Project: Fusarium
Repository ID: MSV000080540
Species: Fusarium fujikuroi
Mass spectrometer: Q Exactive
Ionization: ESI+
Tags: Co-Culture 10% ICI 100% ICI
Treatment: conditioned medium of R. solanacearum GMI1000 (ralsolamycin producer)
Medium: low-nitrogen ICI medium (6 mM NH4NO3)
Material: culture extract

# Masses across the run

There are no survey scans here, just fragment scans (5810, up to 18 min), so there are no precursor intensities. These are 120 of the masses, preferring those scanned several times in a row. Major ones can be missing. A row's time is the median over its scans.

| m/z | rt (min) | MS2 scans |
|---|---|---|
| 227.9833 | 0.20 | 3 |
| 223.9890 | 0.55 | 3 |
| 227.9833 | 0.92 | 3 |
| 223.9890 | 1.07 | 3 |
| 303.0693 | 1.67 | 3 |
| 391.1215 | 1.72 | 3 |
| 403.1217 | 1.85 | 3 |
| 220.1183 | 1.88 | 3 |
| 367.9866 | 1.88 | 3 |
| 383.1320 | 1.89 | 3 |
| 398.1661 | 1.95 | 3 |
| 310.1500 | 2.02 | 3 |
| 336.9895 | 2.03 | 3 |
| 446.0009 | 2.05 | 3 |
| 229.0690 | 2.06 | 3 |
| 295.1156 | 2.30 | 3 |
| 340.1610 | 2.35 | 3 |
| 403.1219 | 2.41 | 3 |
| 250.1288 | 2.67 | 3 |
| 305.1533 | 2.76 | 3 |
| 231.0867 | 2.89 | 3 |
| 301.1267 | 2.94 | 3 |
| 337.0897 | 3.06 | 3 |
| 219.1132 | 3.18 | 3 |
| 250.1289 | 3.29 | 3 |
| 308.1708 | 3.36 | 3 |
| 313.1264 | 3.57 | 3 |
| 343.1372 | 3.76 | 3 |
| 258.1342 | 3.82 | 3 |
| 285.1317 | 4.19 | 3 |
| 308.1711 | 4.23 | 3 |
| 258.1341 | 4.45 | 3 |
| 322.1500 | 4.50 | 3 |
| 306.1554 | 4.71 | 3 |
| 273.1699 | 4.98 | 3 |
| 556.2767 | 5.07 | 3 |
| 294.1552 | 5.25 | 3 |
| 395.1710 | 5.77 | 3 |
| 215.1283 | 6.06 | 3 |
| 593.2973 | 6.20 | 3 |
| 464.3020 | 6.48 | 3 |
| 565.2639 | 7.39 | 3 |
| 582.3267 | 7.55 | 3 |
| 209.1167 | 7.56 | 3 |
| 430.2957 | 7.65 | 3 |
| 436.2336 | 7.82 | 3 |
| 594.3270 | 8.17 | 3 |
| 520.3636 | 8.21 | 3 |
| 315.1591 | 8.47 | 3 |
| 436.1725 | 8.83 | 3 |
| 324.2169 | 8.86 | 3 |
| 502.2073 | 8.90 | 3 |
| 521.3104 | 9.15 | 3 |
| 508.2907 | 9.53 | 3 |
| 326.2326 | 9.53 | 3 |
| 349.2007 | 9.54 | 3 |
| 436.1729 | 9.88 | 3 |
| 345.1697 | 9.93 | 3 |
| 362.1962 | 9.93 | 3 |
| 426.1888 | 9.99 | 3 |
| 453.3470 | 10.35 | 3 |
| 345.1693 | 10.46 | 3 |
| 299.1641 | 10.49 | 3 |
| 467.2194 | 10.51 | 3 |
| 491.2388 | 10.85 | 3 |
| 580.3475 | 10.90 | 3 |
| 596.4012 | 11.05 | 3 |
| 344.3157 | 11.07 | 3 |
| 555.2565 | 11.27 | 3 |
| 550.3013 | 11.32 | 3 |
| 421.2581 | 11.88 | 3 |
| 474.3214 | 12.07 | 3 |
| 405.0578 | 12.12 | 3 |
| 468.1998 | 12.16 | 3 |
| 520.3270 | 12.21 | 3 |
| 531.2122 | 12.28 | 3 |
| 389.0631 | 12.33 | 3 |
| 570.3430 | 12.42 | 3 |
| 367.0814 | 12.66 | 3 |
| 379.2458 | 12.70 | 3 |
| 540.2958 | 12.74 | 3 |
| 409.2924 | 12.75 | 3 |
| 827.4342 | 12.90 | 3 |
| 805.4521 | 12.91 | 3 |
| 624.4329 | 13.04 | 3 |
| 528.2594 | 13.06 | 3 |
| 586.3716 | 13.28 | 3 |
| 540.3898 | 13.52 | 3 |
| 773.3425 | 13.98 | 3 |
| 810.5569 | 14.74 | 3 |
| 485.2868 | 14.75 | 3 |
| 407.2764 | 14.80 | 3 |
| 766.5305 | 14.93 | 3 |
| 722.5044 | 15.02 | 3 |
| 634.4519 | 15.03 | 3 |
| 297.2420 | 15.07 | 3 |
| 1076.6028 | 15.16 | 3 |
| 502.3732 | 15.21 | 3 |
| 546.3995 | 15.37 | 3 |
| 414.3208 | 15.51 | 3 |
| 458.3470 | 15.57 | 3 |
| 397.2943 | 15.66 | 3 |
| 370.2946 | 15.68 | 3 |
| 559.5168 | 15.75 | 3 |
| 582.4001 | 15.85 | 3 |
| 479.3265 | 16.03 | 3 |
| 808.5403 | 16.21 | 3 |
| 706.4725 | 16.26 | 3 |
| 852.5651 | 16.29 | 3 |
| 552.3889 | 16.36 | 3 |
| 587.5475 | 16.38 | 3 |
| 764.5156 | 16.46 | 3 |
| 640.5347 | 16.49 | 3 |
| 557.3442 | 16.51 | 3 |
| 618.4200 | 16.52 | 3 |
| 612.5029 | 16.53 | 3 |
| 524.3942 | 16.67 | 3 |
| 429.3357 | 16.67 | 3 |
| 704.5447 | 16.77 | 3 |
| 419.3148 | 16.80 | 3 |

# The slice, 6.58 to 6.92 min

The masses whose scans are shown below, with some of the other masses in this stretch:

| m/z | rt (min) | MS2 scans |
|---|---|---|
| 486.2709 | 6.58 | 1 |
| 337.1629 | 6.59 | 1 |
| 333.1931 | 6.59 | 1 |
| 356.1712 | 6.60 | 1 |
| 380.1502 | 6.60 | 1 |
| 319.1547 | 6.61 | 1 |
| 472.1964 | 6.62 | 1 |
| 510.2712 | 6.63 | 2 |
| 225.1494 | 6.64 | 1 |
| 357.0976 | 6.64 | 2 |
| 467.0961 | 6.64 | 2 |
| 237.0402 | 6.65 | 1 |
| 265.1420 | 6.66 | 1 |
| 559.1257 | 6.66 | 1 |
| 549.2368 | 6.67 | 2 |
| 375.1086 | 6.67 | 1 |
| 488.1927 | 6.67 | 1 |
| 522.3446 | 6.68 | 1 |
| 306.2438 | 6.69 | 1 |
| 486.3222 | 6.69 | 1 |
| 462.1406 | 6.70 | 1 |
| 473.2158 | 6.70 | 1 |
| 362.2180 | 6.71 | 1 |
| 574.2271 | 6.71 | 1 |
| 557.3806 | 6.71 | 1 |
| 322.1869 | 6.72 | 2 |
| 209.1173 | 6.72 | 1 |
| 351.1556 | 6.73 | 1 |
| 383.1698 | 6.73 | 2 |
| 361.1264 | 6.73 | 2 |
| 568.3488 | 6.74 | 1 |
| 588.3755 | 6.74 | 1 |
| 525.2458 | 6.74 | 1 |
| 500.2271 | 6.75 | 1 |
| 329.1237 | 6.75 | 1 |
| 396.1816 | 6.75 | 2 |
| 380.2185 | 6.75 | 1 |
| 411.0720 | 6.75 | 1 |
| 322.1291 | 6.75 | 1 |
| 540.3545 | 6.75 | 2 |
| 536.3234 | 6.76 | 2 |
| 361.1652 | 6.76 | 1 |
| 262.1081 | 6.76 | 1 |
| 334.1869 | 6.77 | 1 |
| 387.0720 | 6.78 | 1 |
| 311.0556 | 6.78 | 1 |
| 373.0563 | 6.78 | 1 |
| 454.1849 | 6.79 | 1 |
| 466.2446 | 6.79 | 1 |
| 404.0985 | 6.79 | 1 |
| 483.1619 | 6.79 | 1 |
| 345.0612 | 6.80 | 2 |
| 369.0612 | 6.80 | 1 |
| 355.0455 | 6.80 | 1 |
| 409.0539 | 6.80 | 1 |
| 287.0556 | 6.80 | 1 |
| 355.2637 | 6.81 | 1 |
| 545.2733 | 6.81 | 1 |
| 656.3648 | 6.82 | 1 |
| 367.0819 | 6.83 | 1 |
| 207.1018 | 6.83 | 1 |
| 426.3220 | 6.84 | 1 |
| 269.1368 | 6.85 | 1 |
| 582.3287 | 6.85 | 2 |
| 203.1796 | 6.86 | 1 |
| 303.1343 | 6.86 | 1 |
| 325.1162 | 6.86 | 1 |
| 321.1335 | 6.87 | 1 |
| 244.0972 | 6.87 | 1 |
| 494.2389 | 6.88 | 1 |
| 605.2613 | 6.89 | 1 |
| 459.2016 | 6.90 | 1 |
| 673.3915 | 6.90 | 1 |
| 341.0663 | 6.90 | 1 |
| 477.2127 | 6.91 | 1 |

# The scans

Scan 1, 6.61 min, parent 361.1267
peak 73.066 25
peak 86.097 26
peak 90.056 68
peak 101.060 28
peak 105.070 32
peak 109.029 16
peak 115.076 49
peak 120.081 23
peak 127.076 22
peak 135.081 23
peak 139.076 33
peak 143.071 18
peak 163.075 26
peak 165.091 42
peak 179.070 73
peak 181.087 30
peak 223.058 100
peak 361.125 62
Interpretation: By mass alone: 115.076 C6H11O2+, 105.070 C8H9+, 101.060 C5H9O2+, 90.056 C3H8NO2+, 86.097 C5H12N+. Often a marker: 86.097 (leucine or isoleucine immonium); isomers are possible. Formula: undetermined. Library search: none.

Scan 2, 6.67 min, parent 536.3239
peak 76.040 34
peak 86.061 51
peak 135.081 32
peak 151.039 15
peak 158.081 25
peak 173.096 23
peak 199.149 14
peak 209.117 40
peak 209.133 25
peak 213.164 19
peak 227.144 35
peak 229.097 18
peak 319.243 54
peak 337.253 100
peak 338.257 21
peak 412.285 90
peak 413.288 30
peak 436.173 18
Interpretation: By mass alone: 86.061 C4H8NO+, 76.040 C2H6NO2+. Formula: undetermined. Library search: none.

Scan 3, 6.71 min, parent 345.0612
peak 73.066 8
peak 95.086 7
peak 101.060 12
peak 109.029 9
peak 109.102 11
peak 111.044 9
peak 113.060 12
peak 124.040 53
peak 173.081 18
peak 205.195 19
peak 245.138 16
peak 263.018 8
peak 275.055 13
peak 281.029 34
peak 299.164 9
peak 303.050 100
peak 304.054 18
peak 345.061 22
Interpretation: By mass alone: 124.040 C6H6NO2+, 113.060 C6H9O2+, 111.044 C6H7O2+, 109.102 C8H13+, 101.060 C5H9O2+. Formula: undetermined. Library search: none.

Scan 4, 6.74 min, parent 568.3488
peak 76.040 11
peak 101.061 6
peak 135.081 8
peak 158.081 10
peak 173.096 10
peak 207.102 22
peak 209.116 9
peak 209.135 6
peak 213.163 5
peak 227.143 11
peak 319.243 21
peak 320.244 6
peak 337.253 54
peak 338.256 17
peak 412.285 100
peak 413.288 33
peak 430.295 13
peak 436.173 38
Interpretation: By mass alone: 101.061 C5H9O2+, 76.040 C2H6NO2+. Formula: undetermined. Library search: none.

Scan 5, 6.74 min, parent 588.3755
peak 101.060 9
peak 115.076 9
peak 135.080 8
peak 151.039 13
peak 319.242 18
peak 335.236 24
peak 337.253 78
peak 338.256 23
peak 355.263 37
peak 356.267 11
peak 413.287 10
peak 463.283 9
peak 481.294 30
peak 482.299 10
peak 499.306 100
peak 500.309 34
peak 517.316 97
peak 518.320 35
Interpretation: Tentatively CC(CCC(=O)OCC(=O)C(O)C(O)C(O)CO)C1CCC2C3C(O)CC4CC(O)CCC4(C)C3CC(O)C12C (C30H50O10, [M+NH4]+).

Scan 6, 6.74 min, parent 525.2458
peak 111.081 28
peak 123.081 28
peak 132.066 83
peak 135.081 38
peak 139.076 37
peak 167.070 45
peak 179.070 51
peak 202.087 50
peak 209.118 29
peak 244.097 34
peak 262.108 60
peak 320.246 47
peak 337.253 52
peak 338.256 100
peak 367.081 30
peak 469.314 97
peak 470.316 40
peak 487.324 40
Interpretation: By mass alone: 132.066 C5H10NO3+, 123.081 C8H11O+. Formula: undetermined. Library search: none.

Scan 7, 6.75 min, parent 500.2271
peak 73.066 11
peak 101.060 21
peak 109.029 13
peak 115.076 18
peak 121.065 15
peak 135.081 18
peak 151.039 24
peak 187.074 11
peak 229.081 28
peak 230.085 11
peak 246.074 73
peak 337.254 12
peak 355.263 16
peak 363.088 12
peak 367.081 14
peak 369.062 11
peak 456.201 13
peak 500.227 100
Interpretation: By mass alone: 109.029 C6H5O2+, 101.060 C5H9O2+, 73.066 C4H9O+. Formula: undetermined. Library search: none.

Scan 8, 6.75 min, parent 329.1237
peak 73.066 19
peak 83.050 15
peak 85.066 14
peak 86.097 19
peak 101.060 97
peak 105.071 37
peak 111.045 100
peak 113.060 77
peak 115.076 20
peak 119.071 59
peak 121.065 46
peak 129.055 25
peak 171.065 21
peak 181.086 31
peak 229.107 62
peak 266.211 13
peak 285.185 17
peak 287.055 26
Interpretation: By mass alone: 119.071 C5H11O3+, 113.060 C6H9O2+, 111.045 C6H7O2+, 105.071 C8H9+, 101.060 C5H9O2+. Candidate ion formulas, none certain: C16H17N4O4+, score 0.28. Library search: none.

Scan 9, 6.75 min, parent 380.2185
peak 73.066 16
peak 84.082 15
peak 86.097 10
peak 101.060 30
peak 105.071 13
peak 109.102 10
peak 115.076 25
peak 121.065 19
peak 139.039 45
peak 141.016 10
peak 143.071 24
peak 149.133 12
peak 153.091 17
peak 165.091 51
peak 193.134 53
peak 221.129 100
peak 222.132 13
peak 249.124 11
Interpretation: By mass alone: 115.076 C6H11O2+, 105.071 C8H9+, 101.060 C5H9O2+, 84.082 C5H10N+, 73.066 C4H9O+. Often a marker: 84.082 (lysine or pipecolate immonium); isomers are possible. Candidate ion formulas, none certain: C19H30N3O5+, score 0.34. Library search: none.

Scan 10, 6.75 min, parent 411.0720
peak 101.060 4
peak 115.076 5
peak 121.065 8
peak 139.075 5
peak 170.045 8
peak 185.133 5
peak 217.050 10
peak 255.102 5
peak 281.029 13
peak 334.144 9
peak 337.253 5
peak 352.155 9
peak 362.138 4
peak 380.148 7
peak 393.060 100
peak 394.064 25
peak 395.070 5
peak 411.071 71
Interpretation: Candidate ion formulas, none certain: C18H15F3N2O4P+, score 0.53; C21H15O9+, score 0.47. If right, neutral C18H14F3N2O4P, [M+H]+. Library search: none.

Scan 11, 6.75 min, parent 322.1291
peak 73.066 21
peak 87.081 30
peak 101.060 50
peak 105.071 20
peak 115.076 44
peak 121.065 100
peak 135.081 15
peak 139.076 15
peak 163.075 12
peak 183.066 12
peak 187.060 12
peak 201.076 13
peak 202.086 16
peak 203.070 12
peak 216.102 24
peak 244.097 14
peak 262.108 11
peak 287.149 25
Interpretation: By mass alone: 115.076 C6H11O2+, 105.071 C8H9+, 101.060 C5H9O2+, 87.081 C5H11O+, 73.066 C4H9O+. Candidate ion formulas, none certain: C16H20NO6+, score 0.66. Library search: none.

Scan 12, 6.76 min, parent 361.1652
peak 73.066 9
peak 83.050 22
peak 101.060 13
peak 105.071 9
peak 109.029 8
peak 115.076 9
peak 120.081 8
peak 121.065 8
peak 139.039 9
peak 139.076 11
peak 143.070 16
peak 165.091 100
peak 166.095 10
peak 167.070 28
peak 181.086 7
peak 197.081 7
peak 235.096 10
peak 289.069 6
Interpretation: Best ion formula, uncertain: C20H25O6+. The call may need more than this one scan.

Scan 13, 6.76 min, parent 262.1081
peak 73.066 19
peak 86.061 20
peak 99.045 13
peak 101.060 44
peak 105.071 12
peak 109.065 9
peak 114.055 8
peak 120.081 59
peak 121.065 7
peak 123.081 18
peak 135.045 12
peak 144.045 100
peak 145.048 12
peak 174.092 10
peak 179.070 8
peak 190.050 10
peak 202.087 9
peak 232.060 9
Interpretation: Best ion formula, uncertain: C14H16NO4+. This scan alone may not settle the call.

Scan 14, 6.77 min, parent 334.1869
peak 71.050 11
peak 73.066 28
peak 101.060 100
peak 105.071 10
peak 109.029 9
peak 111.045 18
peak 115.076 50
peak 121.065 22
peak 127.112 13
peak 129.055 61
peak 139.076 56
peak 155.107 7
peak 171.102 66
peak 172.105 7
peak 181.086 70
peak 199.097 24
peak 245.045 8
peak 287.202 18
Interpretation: By mass alone: 129.055 C6H9O3+, 115.076 C6H11O2+, 111.045 C6H7O2+, 101.060 C5H9O2+, 73.066 C4H9O+. Candidate ion formulas, none certain: C15H28NO7+, score 0.51. If right, neutral C15H24O7, [M+NH4]+. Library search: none.

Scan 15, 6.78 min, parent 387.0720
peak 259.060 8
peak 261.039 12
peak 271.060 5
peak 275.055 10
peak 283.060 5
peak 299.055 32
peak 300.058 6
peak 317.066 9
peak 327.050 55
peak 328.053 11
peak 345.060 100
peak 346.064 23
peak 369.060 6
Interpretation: Likely formula C19H14O9 ([M+H]+, ion C19H15O9+).

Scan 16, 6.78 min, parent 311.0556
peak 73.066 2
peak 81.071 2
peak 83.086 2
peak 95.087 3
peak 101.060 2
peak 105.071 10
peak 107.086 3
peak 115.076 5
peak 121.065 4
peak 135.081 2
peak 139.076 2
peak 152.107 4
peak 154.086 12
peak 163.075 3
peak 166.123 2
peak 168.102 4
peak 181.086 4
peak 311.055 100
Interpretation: By mass alone: 115.076 C6H11O2+, 107.086 C8H11+, 105.071 C8H9+, 95.087 C7H11+, 73.066 C4H9O+. Formula: undetermined. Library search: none.

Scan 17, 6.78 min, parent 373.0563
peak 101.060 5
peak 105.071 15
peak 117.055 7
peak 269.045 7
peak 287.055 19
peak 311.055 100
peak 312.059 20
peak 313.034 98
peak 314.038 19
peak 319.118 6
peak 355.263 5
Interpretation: By mass alone: 117.055 C5H9O3+, 105.071 C8H9+, 101.060 C5H9O2+. Candidate ion formulas, none certain: C18H13O9+, score 0.60. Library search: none.

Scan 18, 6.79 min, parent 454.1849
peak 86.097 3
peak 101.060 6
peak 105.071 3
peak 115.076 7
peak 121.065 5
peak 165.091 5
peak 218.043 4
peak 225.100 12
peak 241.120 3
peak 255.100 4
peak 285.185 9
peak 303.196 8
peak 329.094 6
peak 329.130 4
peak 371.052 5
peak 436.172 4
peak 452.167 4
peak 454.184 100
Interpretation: By mass alone: 115.076 C6H11O2+, 105.071 C8H9+, 101.060 C5H9O2+, 86.097 C5H12N+. Often a marker: 86.097 (leucine or isoleucine immonium); isomers are possible. Formula: undetermined. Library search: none.

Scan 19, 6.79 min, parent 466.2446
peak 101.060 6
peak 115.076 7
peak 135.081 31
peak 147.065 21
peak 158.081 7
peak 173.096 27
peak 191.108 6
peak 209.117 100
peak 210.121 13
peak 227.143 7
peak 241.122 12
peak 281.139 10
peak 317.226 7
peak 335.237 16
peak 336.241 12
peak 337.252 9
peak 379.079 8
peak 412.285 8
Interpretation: By mass alone: 115.076 C6H11O2+, 101.060 C5H9O2+. Formula: undetermined. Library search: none.

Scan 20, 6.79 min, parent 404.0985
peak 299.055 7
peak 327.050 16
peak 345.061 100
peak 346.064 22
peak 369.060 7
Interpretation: Comes out with scan 15, and the two masses fit one molecule, C19H14O9, as [M+H]+ there and [M+NH4]+ here. Without that clue: Candidate ion formulas, none certain: C19H18NO9+, score 0.70. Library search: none.

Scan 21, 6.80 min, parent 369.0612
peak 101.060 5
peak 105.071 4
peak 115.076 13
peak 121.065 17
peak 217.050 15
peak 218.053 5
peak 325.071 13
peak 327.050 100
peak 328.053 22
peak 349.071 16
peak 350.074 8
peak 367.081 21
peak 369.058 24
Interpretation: Best ion formula, uncertain: C19H13O8+. This ion alone may not settle the call.

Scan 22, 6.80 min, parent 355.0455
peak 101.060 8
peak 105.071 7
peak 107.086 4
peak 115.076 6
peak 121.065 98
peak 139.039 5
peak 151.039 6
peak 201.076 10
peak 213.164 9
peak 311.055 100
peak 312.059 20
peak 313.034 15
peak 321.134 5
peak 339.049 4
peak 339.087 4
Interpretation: By mass alone: 115.076 C6H11O2+, 105.071 C8H9+, 101.060 C5H9O2+. Candidate ion formulas, none certain: C18H11O8+, score 0.56. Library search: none.

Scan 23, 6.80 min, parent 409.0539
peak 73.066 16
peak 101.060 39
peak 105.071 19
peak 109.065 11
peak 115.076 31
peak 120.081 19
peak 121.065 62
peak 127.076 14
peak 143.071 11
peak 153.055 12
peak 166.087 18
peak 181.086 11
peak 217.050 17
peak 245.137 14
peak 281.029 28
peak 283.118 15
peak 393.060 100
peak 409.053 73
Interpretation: Appears at about the same time as scan 15, and the two masses fit one molecule, C19H14O9, as [M+H]+ there and [M+Na]+ here. From this scan alone: By mass alone: 127.076 C7H11O2+, 120.081 C8H10N+, 105.071 C8H9+, 101.060 C5H9O2+, 73.066 C4H9O+. Often a marker: 120.081 (phenylalanine immonium); isomers are possible. Candidate ion formulas, none certain: C13H17N2O11S+, score 0.77. If right, neutral C13H16N2O11S, [M+H]+. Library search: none.

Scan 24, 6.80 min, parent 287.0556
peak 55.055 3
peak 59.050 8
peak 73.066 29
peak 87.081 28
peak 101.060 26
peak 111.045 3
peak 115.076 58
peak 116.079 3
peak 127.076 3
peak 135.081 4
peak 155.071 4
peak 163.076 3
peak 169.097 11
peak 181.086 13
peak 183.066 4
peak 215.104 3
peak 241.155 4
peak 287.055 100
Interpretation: By mass alone: 101.060 C5H9O2+, 87.081 C5H11O+, 73.066 C4H9O+. Candidate ion formulas, none certain: C15H11O6+, score 0.51. If right, neutral C15H10O6, [M+H]+. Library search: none.

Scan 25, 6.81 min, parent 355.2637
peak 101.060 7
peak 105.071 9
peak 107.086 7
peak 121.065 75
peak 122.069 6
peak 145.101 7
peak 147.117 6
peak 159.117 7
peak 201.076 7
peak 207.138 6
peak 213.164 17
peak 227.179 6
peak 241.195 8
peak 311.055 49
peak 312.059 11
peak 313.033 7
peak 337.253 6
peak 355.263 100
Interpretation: Likely formula C24H38O4 ([M+H-2H2O]+, ion C24H35O2+).

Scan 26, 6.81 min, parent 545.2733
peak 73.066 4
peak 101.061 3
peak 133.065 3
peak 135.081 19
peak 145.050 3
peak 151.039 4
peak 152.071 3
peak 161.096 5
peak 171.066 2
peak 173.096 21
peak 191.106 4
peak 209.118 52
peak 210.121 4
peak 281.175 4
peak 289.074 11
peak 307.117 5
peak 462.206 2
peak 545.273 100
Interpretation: By mass alone: 101.061 C5H9O2+, 73.066 C4H9O+. Formula: undetermined. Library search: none.

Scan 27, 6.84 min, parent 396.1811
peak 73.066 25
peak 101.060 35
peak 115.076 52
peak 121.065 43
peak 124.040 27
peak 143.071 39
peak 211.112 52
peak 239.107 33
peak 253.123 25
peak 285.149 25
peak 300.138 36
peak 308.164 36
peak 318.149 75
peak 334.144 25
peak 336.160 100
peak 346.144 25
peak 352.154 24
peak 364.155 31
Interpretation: Probably not a sample metabolite as such: calcium adduct ion, CaC16H35NO5Cl+.

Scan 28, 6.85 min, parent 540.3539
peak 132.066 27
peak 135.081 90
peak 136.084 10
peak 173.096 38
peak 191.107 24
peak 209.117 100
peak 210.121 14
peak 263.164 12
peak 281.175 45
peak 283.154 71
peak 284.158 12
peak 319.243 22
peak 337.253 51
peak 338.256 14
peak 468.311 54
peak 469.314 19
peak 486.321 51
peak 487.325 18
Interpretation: Likely formula C29H49NO8 ([M+H]+, ion C29H50NO8+). This scan alone may not settle the call.
Candidates for C29H49NO8 [M+H]+, with the chance of each:
  CC(CCC(=O)NCC(=O)OCC(O)CO)C1CCC2C3C(O)CC4CC(O)CCC4(C)C3CC(O)C12C (in silico): 17%
  something else: 83%

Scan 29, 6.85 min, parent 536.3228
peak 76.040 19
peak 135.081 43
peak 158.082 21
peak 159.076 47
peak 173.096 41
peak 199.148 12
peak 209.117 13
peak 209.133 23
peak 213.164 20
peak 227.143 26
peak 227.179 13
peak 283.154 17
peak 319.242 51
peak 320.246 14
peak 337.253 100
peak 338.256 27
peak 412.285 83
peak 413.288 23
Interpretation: By mass alone: 159.076 C6H11N2O3+, 76.040 C2H6NO2+. Formula: undetermined. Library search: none.

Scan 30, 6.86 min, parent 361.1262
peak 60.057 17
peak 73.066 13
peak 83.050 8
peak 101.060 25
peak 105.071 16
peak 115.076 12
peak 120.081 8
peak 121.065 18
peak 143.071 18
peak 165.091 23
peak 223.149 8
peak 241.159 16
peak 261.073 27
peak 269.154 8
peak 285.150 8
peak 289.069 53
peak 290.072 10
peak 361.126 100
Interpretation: By mass alone: 143.071 C7H11O3+, 115.076 C6H11O2+, 105.071 C8H9+, 101.060 C5H9O2+, 73.066 C4H9O+. Formula: undetermined. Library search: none.

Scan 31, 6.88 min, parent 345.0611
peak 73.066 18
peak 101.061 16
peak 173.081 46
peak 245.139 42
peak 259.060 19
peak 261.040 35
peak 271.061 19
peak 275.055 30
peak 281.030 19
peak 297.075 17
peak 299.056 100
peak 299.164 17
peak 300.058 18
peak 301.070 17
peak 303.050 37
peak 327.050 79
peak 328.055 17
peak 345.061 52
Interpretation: Formula only (level 4): ion C17H13O8+; adduct uncertain.

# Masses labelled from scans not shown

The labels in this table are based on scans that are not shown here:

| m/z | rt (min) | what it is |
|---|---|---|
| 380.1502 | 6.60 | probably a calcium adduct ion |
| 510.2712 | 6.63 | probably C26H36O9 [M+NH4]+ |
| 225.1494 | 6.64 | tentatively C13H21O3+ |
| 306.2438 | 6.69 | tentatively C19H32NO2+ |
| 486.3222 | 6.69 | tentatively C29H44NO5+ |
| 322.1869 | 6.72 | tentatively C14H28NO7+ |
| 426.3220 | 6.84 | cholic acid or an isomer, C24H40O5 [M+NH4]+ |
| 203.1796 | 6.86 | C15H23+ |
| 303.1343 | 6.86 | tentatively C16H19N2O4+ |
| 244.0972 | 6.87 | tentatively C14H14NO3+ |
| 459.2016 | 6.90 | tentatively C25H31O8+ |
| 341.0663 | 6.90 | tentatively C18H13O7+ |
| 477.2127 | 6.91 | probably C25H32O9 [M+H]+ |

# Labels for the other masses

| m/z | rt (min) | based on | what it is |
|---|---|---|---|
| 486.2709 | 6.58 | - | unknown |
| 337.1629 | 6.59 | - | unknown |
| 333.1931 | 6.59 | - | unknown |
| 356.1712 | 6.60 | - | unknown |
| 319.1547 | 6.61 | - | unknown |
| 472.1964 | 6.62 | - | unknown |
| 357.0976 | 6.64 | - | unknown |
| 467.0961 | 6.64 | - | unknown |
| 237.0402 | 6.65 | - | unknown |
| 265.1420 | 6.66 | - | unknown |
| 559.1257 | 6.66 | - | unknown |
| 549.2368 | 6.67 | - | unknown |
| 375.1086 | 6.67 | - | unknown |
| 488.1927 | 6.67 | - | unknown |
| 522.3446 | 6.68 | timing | probably [M+H-H2O]+ of the molecule that gives 540.3545 (C29H49NO8) |
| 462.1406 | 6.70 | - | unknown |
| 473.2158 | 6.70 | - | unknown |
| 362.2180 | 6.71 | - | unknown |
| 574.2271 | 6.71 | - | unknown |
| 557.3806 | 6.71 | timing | probably [M+NH4]+ of the molecule that gives 540.3545 (C29H49NO8) |
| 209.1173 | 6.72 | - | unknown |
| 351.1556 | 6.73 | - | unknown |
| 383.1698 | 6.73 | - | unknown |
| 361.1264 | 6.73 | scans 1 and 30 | unknown |
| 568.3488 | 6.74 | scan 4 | unknown |
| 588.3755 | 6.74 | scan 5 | tentatively CC(CCC(=O)OCC(=O)C(O)C(O)C(O)CO)C1CCC2C3C(O)CC4CC(O)CCC4(C)C3CC(O)C12C, C30H50O10 [M+NH4]+ |
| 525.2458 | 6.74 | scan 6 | unknown |
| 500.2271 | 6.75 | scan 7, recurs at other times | unknown (perhaps background, or a peak's tail) |
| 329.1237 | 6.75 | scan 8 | unknown |
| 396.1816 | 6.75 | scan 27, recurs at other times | probably a calcium adduct ion (perhaps background, or a peak's tail) |
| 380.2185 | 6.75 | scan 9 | unknown |
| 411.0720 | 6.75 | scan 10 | unknown |
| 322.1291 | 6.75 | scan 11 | unknown |
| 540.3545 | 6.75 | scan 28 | probably C29H49NO8 [M+H]+ |
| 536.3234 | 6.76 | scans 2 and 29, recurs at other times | unknown (perhaps background, or a peak's tail) |
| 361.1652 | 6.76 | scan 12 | tentatively C20H25O6+ |
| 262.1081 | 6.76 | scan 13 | tentatively C14H16NO4+ |
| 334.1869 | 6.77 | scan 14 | unknown |
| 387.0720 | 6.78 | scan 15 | probably C19H14O9 [M+H]+ |
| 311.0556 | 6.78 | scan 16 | unknown |
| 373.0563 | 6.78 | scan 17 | unknown |
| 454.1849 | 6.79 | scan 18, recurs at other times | unknown (perhaps background, or a peak's tail) |
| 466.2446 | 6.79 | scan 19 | unknown |
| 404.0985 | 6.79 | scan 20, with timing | probably [M+NH4]+ of the molecule that gives 387.0720 (C19H14O9) |
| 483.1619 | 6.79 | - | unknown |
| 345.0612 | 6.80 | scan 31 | C17H13O8+ |
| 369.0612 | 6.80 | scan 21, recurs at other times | tentatively C19H13O8+ (perhaps background, or a peak's tail) |
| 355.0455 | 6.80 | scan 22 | unknown |
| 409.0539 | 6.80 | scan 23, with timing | probably [M+Na]+ of the molecule that gives 387.0720 (C19H14O9) |
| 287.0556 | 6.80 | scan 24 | unknown |
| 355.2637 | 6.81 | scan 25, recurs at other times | probably C24H38O4 [M+H-2H2O]+ (perhaps background, or a peak's tail) |
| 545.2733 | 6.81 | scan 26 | unknown |
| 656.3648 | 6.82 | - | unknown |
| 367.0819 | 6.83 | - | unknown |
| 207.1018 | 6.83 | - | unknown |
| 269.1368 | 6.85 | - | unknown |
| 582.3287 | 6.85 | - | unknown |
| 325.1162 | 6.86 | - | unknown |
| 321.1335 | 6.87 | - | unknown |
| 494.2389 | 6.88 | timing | probably [M+NH4]+ of the molecule that gives 477.2127 (C25H32O9) |
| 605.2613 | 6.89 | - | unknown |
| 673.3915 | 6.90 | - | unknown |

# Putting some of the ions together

- At 6.75 min, 3 masses probably come from one molecule, C29H49NO8: 540.3545 [M+H]+, 557.3806 [M+NH4]+ and 522.3446 [M+H-H2O]+.
- At 6.78 min, 3 masses probably come from one molecule, C19H14O9: 387.0720 [M+H]+, 409.0539 [M+Na]+ and 404.0985 [M+NH4]+.
- At 6.91 min, 2 masses probably come from one molecule, C25H32O9: 477.2127 [M+H]+ and 494.2389 [M+NH4]+.